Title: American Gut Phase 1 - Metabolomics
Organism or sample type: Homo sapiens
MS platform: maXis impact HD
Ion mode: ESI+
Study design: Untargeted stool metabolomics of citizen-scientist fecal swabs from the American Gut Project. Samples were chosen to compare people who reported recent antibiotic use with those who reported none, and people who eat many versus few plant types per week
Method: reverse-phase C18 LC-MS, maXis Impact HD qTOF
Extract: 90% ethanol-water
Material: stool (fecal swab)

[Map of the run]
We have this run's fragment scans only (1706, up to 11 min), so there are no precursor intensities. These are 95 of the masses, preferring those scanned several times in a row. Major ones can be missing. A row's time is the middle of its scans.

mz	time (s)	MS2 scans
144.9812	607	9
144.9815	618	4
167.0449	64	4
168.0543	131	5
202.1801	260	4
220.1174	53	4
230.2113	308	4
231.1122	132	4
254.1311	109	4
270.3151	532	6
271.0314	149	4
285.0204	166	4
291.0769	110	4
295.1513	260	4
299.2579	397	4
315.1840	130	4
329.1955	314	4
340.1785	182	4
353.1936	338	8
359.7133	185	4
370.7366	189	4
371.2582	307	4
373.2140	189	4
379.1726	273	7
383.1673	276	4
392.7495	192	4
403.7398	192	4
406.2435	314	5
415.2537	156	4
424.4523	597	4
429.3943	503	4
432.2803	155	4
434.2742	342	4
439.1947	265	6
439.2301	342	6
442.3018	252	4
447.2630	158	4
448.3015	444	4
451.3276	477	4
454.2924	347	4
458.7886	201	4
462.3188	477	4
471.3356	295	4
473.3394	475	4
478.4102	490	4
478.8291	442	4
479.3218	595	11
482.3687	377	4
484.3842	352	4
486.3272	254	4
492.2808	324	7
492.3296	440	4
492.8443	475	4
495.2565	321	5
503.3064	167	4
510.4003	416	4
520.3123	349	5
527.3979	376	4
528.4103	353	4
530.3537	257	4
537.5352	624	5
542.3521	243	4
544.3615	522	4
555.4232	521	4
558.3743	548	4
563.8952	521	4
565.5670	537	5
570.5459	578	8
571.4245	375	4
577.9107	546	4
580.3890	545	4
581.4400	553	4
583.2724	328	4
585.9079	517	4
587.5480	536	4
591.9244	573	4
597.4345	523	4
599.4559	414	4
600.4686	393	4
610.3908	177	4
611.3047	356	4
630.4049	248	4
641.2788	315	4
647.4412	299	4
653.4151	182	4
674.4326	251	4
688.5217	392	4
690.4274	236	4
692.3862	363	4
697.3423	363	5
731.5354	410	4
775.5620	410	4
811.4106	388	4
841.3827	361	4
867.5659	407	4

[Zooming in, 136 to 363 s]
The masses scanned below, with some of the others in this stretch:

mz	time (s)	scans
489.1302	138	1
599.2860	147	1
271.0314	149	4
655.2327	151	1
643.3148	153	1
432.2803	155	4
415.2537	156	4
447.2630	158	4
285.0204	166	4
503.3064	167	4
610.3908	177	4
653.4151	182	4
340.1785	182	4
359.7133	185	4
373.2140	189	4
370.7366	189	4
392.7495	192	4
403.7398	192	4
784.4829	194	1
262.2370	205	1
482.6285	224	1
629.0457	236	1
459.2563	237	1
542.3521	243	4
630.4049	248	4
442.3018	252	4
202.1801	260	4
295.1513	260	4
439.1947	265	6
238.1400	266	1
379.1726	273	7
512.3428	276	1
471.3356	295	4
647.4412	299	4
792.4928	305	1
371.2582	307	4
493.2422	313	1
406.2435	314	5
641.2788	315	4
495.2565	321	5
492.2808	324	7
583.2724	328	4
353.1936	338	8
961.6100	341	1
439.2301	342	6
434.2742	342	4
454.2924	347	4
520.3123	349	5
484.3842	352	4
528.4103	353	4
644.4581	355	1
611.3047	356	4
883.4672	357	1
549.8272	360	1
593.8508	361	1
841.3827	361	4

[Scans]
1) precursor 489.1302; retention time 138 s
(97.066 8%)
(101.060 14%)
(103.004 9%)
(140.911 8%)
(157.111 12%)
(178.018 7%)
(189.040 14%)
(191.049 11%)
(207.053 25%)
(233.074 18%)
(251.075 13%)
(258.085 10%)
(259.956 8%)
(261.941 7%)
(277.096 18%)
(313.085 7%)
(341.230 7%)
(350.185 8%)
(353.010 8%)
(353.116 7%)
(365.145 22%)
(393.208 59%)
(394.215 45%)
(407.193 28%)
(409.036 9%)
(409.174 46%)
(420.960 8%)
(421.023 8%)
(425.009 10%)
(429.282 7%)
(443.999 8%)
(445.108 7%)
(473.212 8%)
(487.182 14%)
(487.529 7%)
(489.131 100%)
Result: Losses from the precursor: SO3 to 409.174. Low-mass fragments fit 101.060 C5H9O2+.

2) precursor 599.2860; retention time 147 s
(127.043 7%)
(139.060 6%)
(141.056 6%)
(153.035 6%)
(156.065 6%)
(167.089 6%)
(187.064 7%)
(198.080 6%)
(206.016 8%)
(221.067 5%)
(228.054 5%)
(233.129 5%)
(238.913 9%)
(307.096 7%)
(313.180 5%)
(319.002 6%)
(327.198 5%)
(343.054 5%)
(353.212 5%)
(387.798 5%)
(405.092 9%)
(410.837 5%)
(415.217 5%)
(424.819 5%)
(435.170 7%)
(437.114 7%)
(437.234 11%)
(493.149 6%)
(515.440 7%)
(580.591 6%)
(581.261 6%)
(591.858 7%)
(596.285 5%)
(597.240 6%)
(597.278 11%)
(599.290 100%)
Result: Best ion formula, uncertain: C24H48NaO15+. Another ion of the same compound would help confirm this.

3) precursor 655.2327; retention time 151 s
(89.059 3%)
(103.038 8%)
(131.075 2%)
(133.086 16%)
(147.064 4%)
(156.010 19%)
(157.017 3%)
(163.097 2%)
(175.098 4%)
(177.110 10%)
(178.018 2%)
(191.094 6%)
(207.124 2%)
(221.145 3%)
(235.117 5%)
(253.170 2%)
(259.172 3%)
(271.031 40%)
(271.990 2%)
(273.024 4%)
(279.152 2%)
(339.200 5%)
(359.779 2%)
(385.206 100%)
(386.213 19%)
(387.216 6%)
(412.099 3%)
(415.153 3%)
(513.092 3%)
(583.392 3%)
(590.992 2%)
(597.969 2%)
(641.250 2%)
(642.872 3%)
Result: Low-mass fragments fit 103.038 C4H7O3+.

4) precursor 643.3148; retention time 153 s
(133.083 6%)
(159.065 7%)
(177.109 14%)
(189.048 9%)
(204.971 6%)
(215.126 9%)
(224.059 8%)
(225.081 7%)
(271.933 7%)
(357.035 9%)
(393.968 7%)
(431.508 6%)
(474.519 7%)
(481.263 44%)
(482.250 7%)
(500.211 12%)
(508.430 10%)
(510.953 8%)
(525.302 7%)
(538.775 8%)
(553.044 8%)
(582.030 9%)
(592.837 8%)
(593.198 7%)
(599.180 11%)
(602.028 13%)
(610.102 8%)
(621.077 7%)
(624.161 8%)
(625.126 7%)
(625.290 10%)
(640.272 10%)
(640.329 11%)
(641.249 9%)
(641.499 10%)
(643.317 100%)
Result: Best ion formula, uncertain: C26H52NaO16+. A better scan would help confirm this.

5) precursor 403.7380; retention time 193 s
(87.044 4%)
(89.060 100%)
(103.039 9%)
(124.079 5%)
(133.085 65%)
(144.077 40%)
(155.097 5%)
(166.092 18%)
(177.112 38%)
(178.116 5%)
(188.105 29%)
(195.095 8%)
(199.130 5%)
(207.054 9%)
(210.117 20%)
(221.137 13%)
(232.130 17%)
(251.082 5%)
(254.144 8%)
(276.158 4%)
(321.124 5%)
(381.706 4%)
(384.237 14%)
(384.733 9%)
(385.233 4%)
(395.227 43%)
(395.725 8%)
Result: Low-mass fragments fit 103.039 C4H7O3+, 89.060 C4H9O2+.

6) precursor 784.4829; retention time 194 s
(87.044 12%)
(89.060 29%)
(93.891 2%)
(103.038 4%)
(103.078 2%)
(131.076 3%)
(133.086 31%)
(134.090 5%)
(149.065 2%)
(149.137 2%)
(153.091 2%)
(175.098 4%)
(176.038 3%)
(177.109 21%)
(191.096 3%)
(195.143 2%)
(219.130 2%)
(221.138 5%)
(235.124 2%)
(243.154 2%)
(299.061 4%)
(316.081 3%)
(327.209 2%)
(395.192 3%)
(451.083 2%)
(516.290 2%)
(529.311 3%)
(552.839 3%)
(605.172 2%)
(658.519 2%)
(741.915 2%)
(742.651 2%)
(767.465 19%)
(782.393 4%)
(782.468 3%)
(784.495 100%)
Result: Low-mass fragments fit 103.038 C4H7O3+, 89.060 C4H9O2+, 87.044 C4H7O2+.

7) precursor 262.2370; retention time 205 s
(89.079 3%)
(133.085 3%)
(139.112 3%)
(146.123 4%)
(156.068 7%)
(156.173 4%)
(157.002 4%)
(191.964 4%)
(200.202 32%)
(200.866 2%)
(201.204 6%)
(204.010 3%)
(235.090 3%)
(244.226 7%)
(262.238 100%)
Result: Best ion formula, uncertain: C14H32NO3+. (p = 0.66).
Peaks: 262.238 C14H32NO3+ (precursor); 244.226 C14H30NO2+; 200.202 C12H26NO+

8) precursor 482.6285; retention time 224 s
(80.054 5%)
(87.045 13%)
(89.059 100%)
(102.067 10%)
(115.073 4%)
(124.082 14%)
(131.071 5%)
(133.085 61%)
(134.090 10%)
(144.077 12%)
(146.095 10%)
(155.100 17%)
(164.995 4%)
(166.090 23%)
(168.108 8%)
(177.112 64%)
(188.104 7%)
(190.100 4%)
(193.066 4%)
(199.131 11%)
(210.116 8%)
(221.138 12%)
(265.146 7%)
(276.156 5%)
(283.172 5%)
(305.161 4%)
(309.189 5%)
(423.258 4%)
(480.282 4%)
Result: Low-mass fragments fit 89.059 C4H9O2+, 87.045 C4H7O2+.

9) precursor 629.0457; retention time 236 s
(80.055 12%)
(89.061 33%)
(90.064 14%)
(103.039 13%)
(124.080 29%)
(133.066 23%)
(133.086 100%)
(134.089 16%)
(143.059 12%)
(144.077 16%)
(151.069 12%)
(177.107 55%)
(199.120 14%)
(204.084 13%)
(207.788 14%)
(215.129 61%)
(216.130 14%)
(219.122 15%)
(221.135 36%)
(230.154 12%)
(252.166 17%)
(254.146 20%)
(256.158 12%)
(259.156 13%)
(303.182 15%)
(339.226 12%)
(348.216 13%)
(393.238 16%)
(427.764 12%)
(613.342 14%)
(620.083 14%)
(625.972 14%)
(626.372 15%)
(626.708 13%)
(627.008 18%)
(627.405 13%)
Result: Low-mass fragments fit 103.039 C4H7O3+, 89.061 C4H9O2+.

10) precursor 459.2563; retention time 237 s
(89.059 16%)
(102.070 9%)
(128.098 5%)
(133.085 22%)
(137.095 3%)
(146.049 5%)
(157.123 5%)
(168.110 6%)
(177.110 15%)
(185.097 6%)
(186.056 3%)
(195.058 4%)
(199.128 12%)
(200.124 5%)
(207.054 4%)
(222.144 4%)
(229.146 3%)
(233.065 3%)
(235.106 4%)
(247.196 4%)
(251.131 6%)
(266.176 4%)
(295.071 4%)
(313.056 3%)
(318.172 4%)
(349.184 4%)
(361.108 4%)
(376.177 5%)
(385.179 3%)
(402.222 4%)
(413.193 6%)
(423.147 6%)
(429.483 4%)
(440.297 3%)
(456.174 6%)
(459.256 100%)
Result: Low-mass fragments fit 157.123 C9H17O2+, 89.059 C4H9O2+.

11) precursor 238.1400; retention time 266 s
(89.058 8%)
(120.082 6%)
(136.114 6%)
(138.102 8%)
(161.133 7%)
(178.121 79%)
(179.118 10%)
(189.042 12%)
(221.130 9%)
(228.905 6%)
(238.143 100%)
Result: Low-mass fragments fit 161.133 C12H17+.

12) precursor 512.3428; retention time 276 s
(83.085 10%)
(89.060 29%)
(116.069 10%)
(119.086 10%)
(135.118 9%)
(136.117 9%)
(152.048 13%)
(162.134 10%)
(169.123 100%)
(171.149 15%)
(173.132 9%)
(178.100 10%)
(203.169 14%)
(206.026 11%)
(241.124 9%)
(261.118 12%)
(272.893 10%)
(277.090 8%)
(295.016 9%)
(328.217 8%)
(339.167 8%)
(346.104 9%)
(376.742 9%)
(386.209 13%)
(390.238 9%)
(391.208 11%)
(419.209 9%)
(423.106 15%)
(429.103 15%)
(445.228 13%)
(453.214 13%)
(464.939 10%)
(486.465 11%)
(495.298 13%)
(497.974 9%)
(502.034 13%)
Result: Low-mass fragments fit 173.132 C13H17+, 169.123 C10H17O2+, 119.086 C9H11+, 89.060 C4H9O2+, 83.085 C6H11+.

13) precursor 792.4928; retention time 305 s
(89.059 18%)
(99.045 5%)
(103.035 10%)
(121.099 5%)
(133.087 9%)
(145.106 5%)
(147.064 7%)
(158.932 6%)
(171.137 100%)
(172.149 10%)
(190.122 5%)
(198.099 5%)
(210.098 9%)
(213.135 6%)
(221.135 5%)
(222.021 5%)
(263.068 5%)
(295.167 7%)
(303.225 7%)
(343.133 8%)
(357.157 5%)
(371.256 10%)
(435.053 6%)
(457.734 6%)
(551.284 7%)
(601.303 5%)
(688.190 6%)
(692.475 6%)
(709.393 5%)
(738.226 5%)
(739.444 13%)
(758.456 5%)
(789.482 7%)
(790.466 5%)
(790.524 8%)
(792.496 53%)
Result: Likely formula C36H70O17 ([M+NH4]+, ion C36H74NO17+). A better scan would help confirm this. (p = 0.86).
Peaks: 792.496 C36H74NO17+ (precursor); 758.456 C35H68NO16+; 739.444 C36H67O15+; 371.256 C24H35O3+; 343.133 C23H19O3+; 295.167 C20H23O2+; 263.068 C17H11O3+; 210.098 C7H16NO6+; 190.122 C12H16NO+; 171.137 C10H19O2+; 147.064 C6H11O4+; 99.045 C5H7O2+; 89.059 C4H9O2+

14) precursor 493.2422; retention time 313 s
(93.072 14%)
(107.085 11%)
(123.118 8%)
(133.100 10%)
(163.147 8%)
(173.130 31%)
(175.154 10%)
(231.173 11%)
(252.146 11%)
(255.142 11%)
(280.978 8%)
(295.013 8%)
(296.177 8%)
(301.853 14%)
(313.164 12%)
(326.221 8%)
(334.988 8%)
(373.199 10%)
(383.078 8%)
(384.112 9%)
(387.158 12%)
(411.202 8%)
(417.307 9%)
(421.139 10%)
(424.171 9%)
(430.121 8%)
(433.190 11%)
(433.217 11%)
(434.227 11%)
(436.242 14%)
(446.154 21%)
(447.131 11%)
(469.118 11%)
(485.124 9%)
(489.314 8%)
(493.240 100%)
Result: Best ion formula, uncertain: C24H38NaO9+. A better scan would help confirm this.

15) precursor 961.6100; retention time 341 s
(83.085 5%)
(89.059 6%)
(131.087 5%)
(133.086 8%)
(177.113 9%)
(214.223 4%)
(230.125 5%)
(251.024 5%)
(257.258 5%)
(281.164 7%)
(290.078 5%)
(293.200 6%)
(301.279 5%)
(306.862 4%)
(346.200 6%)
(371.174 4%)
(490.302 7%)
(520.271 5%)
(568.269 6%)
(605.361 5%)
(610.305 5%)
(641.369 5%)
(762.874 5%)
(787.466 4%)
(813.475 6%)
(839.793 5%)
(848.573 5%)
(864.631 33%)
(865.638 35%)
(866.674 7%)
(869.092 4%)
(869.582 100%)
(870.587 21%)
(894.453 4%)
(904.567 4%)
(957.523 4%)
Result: Low-mass fragments fit 89.059 C4H9O2+.

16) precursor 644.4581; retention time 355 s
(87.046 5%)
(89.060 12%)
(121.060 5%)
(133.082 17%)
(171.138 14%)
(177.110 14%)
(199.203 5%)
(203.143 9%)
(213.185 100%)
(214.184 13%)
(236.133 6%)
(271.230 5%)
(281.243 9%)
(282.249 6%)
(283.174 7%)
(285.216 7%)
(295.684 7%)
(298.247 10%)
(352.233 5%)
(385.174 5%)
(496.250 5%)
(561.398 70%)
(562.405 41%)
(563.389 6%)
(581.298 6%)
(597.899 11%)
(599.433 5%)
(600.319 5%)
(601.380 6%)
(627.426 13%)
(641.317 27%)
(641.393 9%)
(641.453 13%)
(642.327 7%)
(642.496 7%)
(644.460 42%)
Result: Likely formula C31H62O12 ([M+NH4]+, ion C31H66NO12+). A better scan would help confirm this. (p = 0.91).
Peaks: 644.460 C31H66NO12+ (precursor); 627.426 C31H63O12+; 599.433 C30H63O11+; 561.398 C30H57O9+; 352.233 C16H34NO7+; 283.174 C12H27O7+; 213.185 C13H25O2+; 203.143 C14H19O+; 171.138 C10H19O2+; 89.060 C4H9O2+
Candidates for C31H62O12 [M+NH4]+, with the chance of each: CCCCCCCCCCC(=O)OCCOCCOCCOCCOCCOCCOCCOCCOCCOCCO (in silico) (0.17); not listed (0.83)

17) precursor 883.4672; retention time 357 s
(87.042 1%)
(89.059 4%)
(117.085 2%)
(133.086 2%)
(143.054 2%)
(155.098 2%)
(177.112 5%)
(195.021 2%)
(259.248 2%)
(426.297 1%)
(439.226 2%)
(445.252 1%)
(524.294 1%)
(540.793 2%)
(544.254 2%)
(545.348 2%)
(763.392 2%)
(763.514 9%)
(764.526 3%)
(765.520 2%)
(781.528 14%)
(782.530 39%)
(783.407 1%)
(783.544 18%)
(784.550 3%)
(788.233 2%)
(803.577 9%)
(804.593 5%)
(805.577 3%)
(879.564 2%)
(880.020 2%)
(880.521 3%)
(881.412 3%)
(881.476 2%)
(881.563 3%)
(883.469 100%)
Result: Low-mass fragments fit 89.059 C4H9O2+.

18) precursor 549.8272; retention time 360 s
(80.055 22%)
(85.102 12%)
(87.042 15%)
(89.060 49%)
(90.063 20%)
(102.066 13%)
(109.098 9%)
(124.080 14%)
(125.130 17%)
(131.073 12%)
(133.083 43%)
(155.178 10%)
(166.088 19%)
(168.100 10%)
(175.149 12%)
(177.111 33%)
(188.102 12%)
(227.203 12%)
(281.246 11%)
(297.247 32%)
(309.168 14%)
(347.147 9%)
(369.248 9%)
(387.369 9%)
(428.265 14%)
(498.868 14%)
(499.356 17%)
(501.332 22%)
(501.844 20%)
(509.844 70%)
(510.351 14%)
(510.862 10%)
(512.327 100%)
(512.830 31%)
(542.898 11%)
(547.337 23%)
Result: Low-mass fragments fit 102.066 C3H8N3O+, 89.060 C4H9O2+, 85.102 C6H13+.

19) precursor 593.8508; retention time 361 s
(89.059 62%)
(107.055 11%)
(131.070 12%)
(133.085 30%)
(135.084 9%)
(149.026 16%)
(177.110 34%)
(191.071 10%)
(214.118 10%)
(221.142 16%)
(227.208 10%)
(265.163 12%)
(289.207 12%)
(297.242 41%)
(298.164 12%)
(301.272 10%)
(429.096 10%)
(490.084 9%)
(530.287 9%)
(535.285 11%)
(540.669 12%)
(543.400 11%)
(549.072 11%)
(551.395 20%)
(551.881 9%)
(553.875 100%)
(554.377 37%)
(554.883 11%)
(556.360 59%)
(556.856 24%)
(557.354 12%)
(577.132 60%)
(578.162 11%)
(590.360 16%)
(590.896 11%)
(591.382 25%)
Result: Low-mass fragments fit 89.059 C4H9O2+.

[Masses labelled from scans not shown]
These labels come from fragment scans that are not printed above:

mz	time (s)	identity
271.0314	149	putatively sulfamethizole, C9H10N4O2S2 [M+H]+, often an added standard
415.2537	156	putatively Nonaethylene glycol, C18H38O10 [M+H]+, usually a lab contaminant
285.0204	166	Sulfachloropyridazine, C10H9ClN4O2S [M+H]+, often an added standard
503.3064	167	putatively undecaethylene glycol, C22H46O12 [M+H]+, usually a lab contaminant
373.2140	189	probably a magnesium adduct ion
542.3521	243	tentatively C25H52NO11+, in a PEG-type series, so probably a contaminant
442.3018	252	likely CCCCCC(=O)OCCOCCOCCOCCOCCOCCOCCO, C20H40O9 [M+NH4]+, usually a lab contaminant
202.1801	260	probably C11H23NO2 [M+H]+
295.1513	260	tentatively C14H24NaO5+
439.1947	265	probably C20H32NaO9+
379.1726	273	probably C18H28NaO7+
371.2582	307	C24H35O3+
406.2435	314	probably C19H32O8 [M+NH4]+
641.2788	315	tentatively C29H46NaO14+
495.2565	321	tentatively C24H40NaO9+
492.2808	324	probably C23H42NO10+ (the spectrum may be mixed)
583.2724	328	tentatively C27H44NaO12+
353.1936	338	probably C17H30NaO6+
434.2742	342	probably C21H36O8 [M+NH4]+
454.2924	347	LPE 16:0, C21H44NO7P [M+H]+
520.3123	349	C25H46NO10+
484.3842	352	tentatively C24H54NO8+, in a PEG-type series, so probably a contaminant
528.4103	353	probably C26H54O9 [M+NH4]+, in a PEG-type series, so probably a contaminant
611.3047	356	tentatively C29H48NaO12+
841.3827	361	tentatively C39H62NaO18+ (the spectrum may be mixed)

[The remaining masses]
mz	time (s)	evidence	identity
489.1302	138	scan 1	unassigned
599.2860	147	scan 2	tentatively C24H48NaO15+
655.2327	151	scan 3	unassigned
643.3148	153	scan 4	tentatively C26H52NaO16+
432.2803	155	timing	probably [M+NH4]+ of the molecule that gives 415.2537 (putatively Nonaethylene glycol), usually a lab contaminant
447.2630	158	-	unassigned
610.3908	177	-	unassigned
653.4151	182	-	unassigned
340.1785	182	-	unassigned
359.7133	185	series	likely an ethoxylated polymer, in a series with steps of C2H4O
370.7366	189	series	likely an ethoxylated polymer, in a series with steps of C2H4O
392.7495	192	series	likely an ethoxylated polymer, in a series with steps of C2H4O
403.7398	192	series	likely an ethoxylated polymer, in a series with steps of C2H4O
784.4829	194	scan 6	unassigned
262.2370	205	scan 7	tentatively C14H32NO3+
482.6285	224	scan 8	unassigned
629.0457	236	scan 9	unassigned
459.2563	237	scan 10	unassigned
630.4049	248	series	likely an ethoxylated polymer, in a series with steps of C2H4O
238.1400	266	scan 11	unassigned
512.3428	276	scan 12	unassigned
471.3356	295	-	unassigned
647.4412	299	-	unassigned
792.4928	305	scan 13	probably C36H70O17 [M+NH4]+
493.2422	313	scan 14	tentatively C24H38NaO9+
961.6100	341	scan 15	unassigned
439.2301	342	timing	probably [M+Na]+ of the molecule that gives 434.2742 (C21H36O8)
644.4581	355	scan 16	probably C31H62O12 [M+NH4]+
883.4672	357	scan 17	unassigned
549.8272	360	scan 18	unassigned
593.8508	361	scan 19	unassigned

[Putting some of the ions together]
- At 156 s, 2 masses probably come from one molecule, putatively Nonaethylene glycol (C18H38O10), usually a lab contaminant: 415.2537 [M+H]+ and 432.2803 [M+NH4]+.
- At 342 s, 2 masses probably come from one molecule, C21H36O8: 434.2742 [M+NH4]+ and 439.2301 [M+Na]+.